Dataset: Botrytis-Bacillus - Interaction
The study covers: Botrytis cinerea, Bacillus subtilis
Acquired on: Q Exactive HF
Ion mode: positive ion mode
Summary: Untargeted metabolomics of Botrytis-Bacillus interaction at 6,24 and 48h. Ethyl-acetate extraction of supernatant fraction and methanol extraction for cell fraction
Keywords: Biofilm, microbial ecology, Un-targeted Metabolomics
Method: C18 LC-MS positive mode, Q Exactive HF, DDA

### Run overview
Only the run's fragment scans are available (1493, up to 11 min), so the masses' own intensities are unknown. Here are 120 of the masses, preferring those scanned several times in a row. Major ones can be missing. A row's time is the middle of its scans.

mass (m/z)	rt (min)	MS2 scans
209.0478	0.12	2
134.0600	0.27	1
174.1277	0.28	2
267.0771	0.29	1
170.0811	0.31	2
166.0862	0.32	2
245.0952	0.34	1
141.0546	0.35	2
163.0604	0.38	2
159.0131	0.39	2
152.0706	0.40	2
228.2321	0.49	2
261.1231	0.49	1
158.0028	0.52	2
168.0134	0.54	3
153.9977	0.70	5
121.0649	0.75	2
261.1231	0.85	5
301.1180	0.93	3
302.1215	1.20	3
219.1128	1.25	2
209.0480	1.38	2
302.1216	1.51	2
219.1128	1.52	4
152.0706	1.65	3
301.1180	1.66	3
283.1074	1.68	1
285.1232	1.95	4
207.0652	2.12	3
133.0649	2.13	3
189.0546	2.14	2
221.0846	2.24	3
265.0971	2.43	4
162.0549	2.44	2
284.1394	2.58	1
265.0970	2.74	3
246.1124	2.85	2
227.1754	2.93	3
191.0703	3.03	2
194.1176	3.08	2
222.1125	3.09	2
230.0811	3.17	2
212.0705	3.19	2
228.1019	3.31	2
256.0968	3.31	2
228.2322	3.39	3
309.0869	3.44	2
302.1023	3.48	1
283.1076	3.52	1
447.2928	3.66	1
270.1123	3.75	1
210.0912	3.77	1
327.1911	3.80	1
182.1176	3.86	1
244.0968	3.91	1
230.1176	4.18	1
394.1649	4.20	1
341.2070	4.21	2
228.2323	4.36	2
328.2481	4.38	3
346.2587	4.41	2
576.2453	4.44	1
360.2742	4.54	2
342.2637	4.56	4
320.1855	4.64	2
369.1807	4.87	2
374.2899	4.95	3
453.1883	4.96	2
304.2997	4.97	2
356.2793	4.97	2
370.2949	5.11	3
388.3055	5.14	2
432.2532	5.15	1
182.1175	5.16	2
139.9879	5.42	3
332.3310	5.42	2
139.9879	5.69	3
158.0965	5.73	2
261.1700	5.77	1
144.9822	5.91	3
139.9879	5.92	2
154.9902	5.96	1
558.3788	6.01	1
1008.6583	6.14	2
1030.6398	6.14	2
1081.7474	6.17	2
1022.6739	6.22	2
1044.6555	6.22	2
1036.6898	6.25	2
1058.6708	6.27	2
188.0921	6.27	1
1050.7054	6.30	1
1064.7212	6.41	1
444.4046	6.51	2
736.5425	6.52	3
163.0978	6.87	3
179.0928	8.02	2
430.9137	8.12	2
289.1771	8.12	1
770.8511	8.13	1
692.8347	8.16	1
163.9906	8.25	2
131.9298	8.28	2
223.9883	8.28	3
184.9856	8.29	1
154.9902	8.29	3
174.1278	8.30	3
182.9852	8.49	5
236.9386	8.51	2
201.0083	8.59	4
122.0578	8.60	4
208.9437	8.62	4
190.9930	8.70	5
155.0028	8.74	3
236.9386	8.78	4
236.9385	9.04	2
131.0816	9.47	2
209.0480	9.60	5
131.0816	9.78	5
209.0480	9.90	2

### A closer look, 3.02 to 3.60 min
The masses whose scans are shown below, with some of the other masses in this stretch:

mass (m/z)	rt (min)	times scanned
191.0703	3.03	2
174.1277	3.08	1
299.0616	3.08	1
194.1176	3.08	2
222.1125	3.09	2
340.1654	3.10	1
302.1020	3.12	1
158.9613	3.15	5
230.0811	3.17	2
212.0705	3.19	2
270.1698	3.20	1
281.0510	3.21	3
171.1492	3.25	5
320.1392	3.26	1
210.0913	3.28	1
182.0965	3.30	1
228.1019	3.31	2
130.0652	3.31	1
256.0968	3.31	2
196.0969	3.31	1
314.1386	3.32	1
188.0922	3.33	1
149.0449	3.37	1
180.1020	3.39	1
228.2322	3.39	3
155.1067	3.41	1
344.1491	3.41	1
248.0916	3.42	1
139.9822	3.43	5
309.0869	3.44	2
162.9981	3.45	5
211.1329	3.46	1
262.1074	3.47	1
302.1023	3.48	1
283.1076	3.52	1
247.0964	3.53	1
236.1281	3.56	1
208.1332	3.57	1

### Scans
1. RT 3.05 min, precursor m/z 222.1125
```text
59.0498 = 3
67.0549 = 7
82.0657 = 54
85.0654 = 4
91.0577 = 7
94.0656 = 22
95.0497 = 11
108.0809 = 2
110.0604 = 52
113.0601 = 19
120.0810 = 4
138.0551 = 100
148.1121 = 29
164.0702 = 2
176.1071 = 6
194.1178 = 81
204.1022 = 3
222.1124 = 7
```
Likely formula C12H15NO3 ([M+H]+, ion C12H16NO3+).
Assigned peaks:
  222.1124 precursor
  194.1178 C11H16NO2+ (CO lost)
  176.1071 C11H14NO+ (CH2O2 lost)
  148.1121 C10H14N+ (C2H2O3 lost)
  138.0551 C7H8NO2+ (C5H8O lost)
  120.0810 C8H10N+ (C4H6O3 lost)
  113.0601 C6H9O2+ (C6H7NO lost)
  110.0604 C6H8NO+ (C6H8O2 lost)
  95.0497 C6H7O+ (C6H9NO2 lost)
  94.0656 C6H8N+ (C6H8O3 lost)
  82.0657 C5H8N+ (C7H8O3 lost)
  67.0549 C5H7+ (C7H9NO3 lost)
Structure candidates for C12H15NO3 [M+H]+, most likely first:
  CCC(C)C1C(=O)OCc2ccc(C=O)n21: 0.31
  Cc1ccc(C=O)n1C1C(=O)OC(C)C1C (in silico): 0.03
  other: 0.66

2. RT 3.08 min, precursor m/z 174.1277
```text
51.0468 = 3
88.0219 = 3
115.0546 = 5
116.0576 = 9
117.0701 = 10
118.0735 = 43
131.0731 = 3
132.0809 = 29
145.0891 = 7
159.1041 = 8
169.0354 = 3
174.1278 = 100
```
Likely formula C12H15N ([M+H]+, ion C12H16N+).
Assigned peaks:
  174.1278 precursor
  159.1041 C11H13N+•
  145.0891 C10H11N+•
  132.0809 C9H10N+ (C3H6 lost)
  117.0701 C9H9+ (C3H7N lost)
  115.0546 C9H7+ (C3H9N lost)
Structure candidates for C12H15N [M+H]+, most likely first:
  2,2,4-Trimethyl-1,2-dihydroquinoline, CC1=CC(C)(C)Nc2ccccc21: 0.21
  3-butyl-1H-indole, CCCCc1c[nH]c2ccccc12: 0.04
  3-(2-methylpropyl)-1H-indole, CC(C)Cc1c[nH]c2ccccc12: 0.03
  other: 0.72

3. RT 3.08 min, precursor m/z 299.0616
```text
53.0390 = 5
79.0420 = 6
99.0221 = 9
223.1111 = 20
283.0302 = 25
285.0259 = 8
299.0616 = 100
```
Best ion formula, uncertain: C12H16N2O3PS+. A better scan would help confirm this.

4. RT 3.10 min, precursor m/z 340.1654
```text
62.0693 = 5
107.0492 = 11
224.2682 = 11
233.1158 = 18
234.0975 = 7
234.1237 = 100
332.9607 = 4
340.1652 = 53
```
Likely formula C19H21N3O3 ([M+H]+, ion C19H22N3O3+).
Assigned peaks:
  340.1652 precursor
  234.1237 C12H16N3O2+ (C7H6O lost)
  233.1158 C12H15N3O2+•
  107.0492 C7H7O+

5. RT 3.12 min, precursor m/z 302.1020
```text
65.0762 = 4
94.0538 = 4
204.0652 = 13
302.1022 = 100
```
Best ion formula, uncertain: C16H16NO5+. This ion alone may not settle the call.
Assigned peaks:
  302.1022 precursor
  204.0652 C11H10NO3+ (C5H6O2 lost)

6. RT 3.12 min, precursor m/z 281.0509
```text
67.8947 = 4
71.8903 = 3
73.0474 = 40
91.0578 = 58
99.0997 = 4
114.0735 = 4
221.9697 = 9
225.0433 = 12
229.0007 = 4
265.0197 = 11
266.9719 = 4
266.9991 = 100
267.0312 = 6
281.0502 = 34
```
Likely siloxane background ion.

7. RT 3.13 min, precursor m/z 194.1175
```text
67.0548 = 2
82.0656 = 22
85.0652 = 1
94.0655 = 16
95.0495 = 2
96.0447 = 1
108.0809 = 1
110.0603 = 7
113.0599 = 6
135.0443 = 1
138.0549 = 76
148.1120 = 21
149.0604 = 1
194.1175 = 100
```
The ion is C11H16NO2+. May be an in-source fragment.
Assigned peaks:
  194.1175 precursor
  148.1120 C10H14N+ (CH2O2 lost)
  138.0549 C7H8NO2+ (C4H8 lost)
  113.0599 C6H9O2+ (C5H7N lost)
  110.0603 C6H8NO+ (C5H8O lost)
  94.0655 C6H8N+ (C5H8O2 lost)
  82.0656 C5H8N+ (C6H8O2 lost)

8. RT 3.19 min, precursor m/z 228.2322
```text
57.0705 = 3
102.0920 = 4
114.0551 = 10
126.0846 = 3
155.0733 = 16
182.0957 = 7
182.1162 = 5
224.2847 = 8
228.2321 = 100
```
Best ion formula, uncertain: C14H30NO+.

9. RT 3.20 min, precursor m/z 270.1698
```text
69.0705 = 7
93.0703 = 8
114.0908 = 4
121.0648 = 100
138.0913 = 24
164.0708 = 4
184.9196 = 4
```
Likely formula C14H23NO4 ([M+H]+, ion C14H24NO4+).
Assigned peaks:
  138.0913 C8H12NO+ (C6H12O3 lost)
  121.0648 C8H9O+ (C6H15NO3 lost)
  93.0703 C7H9+ (C7H15NO4 lost)
  69.0705 C5H9+

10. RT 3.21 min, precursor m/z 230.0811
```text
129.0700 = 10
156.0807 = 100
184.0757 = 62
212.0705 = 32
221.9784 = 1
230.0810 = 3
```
Formula C13H11NO3 ([M+H]+), rings plus double bonds: 9. No structure assigned.
Assigned peaks:
  230.0810 precursor
  212.0705 C13H10NO2+ (H2O lost)
  184.0757 C12H10NO+ (CH2O2 lost)
  156.0807 C11H10N+ (C2H2O3 lost)
  129.0700 C10H9+ (C3H3NO3 lost)

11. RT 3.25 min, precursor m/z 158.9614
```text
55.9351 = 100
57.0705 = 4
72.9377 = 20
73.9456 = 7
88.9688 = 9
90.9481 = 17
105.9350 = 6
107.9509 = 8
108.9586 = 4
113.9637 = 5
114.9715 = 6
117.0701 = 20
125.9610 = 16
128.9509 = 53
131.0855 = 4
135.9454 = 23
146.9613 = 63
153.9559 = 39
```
Likely salt cluster ion.

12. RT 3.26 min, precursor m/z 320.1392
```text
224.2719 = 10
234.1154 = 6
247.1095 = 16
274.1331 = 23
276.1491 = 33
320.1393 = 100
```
Best ion formula, uncertain: C19H18N3O2+.

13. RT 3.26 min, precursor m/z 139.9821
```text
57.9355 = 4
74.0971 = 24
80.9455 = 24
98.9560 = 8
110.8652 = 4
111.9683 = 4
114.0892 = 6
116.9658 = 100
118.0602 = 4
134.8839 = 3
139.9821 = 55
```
Likely inorganic or metal-containing ion.

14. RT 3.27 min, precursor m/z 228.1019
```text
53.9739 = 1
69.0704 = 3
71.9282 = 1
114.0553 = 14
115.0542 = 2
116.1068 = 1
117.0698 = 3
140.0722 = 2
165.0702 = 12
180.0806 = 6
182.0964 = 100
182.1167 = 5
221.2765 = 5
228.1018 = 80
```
The ion is C14H14NO2+.
Assigned peaks:
  228.1018 precursor
  182.0964 C13H12N+ (CH2O2 lost)
  180.0806 C13H10N+ (CH4O2 lost)
  165.0702 C13H9+ (CH5NO2 lost)
  114.0553 C5H8NO2+ (C9H6 lost)

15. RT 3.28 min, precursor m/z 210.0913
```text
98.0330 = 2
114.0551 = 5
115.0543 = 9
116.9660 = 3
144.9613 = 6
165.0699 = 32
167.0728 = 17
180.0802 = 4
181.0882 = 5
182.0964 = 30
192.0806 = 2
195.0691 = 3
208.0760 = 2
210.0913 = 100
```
The ion is C14H12NO+.
Assigned peaks:
  210.0913 precursor
  195.0691 C13H9NO+•
  192.0806 C14H10N+ (H2O lost)
  182.0964 C13H12N+ (CO lost)
  181.0882 C13H11N+•
  180.0802 C13H10N+ (CH2O lost)
  167.0728 C12H9N+•
  165.0699 C13H9+ (CH3NO lost)
  115.0543 C9H7+ (C5H5NO lost)

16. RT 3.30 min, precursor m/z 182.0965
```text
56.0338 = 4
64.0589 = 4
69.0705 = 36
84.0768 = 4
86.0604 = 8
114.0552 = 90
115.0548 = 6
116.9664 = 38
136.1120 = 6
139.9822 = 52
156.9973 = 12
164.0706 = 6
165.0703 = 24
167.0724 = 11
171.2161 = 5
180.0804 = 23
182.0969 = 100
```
The ion is C13H12N+. A better scan would help confirm this.

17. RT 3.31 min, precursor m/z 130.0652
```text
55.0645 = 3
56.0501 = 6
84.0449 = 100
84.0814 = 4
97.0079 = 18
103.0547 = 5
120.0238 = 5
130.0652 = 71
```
Best ion formula, uncertain: C9H8N+. Much of the strong signal is not assigned to this ion.

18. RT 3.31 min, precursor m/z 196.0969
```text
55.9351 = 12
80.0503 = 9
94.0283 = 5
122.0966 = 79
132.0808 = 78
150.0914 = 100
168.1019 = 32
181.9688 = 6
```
[M+H]+ of C10H13NO3; best candidate, uncertain: 2-(2-formylpyrrol-1-yl)-3-methylbutanoic acid, CC(C)C(C(=O)O)n1cccc1C=O.
Assigned peaks:
  168.1019 C9H14NO2+ (CO lost)
  150.0914 C9H12NO+ (CH2O2 lost)
  132.0808 C9H10N+ (CH2O2 + H2O lost)
  122.0966 C8H12N+ (C2H2O3 lost)
  94.0283 C5H4NO+ (C5H10O2 lost)
  80.0503 C5H6N+ (C5H8O3 lost)
Structure candidates for C10H13NO3 [M+H]+, most likely first:
  2-(2-formylpyrrol-1-yl)-3-methylbutanoic acid, CC(C)C(C(=O)O)n1cccc1C=O: 0.55
  5-formyl-4-(2-methylpropyl)-1H-pyrrole-3-carboxylic acid, CC(C)Cc1c(C(=O)O)c[nH]c1C=O: 0.04
  3-tert-butyl-4-formyl-1H-pyrrole-2-carboxylic acid, CC(C)(C)c1c(C=O)c[nH]c1C(=O)O: 0.03
  other: 0.38

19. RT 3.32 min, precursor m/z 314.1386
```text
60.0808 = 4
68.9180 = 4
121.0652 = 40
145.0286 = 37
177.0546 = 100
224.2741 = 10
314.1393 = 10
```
The ion is C18H20NO4+. Likely class: Phenols.
Assigned peaks:
  314.1393 precursor
  177.0546 C10H9O3+ (C8H11NO lost)
  145.0286 C9H5O2+ (C9H15NO2 lost)
  121.0652 C8H9O+ (C10H11NO3 lost)
  60.0808 C3H10N+

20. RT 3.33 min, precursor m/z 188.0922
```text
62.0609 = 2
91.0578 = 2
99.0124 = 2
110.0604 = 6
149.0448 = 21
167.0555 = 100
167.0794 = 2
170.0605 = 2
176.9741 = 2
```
Likely siloxane background ion.

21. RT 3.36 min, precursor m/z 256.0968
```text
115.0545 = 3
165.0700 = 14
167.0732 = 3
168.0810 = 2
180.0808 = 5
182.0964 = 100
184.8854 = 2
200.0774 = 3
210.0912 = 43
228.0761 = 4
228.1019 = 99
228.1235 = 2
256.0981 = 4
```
Likely formula C15H13NO3 ([M+H]+, ion C15H14NO3+).
Assigned peaks:
  256.0981 precursor
  228.1019 C14H14NO2+ (CO lost)
  210.0912 C14H12NO+ (CH2O2 lost)
  182.0964 C13H12N+ (C2H2O3 lost)
  180.0808 C13H10N+ (C2H4O3 lost)
  165.0700 C13H9+ (C2H5NO3 lost)
Structure candidates for C15H13NO3 [M+H]+, most likely first:
  O=Cc1ccc2n1C(Cc1ccccc1)C(=O)OC2: 0.31
  other: 0.69

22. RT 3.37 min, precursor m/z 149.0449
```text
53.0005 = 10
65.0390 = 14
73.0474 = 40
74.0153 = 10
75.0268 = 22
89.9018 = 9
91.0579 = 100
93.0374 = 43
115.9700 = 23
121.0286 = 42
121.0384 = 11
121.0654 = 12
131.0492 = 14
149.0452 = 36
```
Best ion formula, uncertain: C5H9O5+. A better scan would help confirm this. Much of the strong signal is not assigned to this ion.

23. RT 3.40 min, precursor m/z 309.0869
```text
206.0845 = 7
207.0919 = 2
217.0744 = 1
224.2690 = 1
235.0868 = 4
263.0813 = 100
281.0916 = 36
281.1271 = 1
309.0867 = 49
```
[M+H]+ of C17H12N2O4, probably Flazin, O=C(O)c1cc2c([nH]c3ccccc32)c(-c2ccc(CO)o2)n1.
Assigned peaks:
  309.0867 precursor
  263.0813 C16H11N2O2+ (CH2O2 lost)
Structure candidates for C17H12N2O4 [M+H]+, most likely first:
  Flazin, O=C(O)c1cc2c([nH]c3ccccc32)c(-c2ccc(CO)o2)n1: 0.76
  other: 0.24

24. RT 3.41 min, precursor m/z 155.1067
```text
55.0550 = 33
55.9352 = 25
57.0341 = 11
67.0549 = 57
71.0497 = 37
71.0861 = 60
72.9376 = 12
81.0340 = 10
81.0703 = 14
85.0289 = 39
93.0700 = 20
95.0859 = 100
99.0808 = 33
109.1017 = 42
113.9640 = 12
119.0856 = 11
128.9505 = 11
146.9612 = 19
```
The ion is C9H15O2+.
Assigned peaks:
  119.0856 C9H11+ (2 H2O lost)
  109.1017 C8H13+ (CH2O2 lost)
  99.0808 C6H11O+ (C3H4O lost)
  95.0859 C7H11+ (C2H4O2 lost)
  93.0700 C7H9+ (C2H6O2 lost)
  85.0289 C4H5O2+ (C5H10 lost)
  81.0703 C6H9+ (C3H6O2 lost)
  81.0340 C5H5O+ (C4H10O lost)
  71.0861 C5H11+ (C4H4O2 lost)
  71.0497 C4H7O+ (C5H8O lost)
  67.0549 C5H7+ (C4H8O2 lost)
  57.0341 C3H5O+ (C6H10O lost)
  55.0550 C4H7+ (C5H8O2 lost)

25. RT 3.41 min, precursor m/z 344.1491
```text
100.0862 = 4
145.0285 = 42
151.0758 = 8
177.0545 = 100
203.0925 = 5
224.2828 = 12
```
The ion is C19H22NO5+. Likely class: Cinnamic acids and derivatives.
Assigned peaks:
  203.0925 C9H15O5+ (C10H7N lost)
  177.0545 C10H9O3+ (C9H13NO2 lost)
  151.0758 C9H11O2+ (C10H11NO3 lost)
  145.0285 C9H5O2+ (C10H17NO3 lost)

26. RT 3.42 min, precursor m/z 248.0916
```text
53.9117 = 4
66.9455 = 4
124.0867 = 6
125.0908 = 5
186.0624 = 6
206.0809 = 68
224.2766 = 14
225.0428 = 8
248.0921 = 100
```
Best ion formula, uncertain: C13H14NO4+.
Assigned peaks:
  248.0921 precursor
  206.0809 C11H12NO3+ (C2H2O lost)

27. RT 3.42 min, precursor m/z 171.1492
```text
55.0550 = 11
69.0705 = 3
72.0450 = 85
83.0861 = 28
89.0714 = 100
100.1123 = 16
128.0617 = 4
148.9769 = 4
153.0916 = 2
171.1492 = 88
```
Likely formula C9H18N2O ([M+H]+, ion C9H19N2O+).
Assigned peaks:
  171.1492 precursor
  100.1123 C6H14N+ (C3H5NO lost)
  89.0714 C3H9N2O+ (C6H10 lost)
  83.0861 C6H11+ (C3H8N2O lost)
  72.0450 C3H6NO+ (C6H13N lost)
  55.0550 C4H7+ (C5H12N2O lost)
Structure candidates for C9H18N2O [M+H]+, most likely first:
  3-Cyclohexyl-1,1-dimethylurea, CN(C)C(=O)NC1CCCCC1: 0.28
  other: 0.72

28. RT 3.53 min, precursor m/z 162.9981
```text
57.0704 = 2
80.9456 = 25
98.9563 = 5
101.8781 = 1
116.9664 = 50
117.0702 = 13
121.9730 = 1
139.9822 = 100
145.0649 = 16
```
Likely inorganic or metal-containing ion.

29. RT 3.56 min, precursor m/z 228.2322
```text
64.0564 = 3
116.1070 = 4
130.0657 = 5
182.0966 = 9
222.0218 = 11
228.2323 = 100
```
Best ion formula, uncertain: C14H30NO+. A better scan would help confirm this.

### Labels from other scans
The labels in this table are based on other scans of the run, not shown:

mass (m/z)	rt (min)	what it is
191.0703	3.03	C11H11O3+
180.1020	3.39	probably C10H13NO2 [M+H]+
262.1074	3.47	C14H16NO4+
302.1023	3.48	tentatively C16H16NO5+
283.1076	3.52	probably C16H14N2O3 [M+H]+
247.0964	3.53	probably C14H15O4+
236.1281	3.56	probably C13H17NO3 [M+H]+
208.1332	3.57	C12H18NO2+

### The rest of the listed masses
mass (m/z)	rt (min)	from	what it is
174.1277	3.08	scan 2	probably C12H15N [M+H]+
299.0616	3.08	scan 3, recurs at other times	tentatively C12H16N2O3PS+ (perhaps background, or a peak's tail)
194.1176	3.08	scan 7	C11H16NO2+
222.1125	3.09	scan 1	probably C12H15NO3 [M+H]+
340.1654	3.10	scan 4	probably C19H21N3O3 [M+H]+
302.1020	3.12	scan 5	tentatively C16H16NO5+
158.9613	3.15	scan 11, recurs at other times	probably a salt cluster ion (perhaps background, or a peak's tail)
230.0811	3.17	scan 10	probably C13H11NO3 [M+H]+
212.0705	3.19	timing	probably [M+H-H2O]+ of the molecule that gives 230.0811 (C13H11NO3)
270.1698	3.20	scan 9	probably C14H23NO4 [M+H]+
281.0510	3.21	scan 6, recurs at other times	probably a siloxane background ion (perhaps background, or a peak's tail)
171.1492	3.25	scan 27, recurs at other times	probably C9H18N2O [M+H]+ (perhaps background, or a peak's tail)
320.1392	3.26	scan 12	tentatively C19H18N3O2+
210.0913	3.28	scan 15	C14H12NO+
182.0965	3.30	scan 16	probably C13H12N+
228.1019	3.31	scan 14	C14H14NO2+
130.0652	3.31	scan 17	tentatively C9H8N+ (the spectrum may be mixed)
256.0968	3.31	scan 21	probably C15H13NO3 [M+H]+
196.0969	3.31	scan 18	tentatively 2-(2-formylpyrrol-1-yl)-3-methylbutanoic acid, C10H13NO3 [M+H]+
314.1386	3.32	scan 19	C18H20NO4+
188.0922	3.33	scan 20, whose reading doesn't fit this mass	no label
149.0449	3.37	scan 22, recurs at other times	tentatively C5H9O5+ (the spectrum may be mixed) (perhaps background, or a peak's tail)
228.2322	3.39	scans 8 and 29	tentatively C14H30NO+
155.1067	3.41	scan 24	C9H15O2+
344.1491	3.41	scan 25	C19H22NO5+
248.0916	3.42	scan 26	tentatively C13H14NO4+
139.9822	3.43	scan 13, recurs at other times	probably an inorganic or metal-containing ion (perhaps background, or a peak's tail)
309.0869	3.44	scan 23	likely Flazin, C17H12N2O4 [M+H]+
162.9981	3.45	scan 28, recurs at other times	probably an inorganic or metal-containing ion (perhaps background, or a peak's tail)
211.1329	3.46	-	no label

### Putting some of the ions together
- At 3.17 min, 2 masses probably come from one molecule, C13H11NO3: 230.0811 [M+H]+ and 212.0705 [M+H-H2O]+.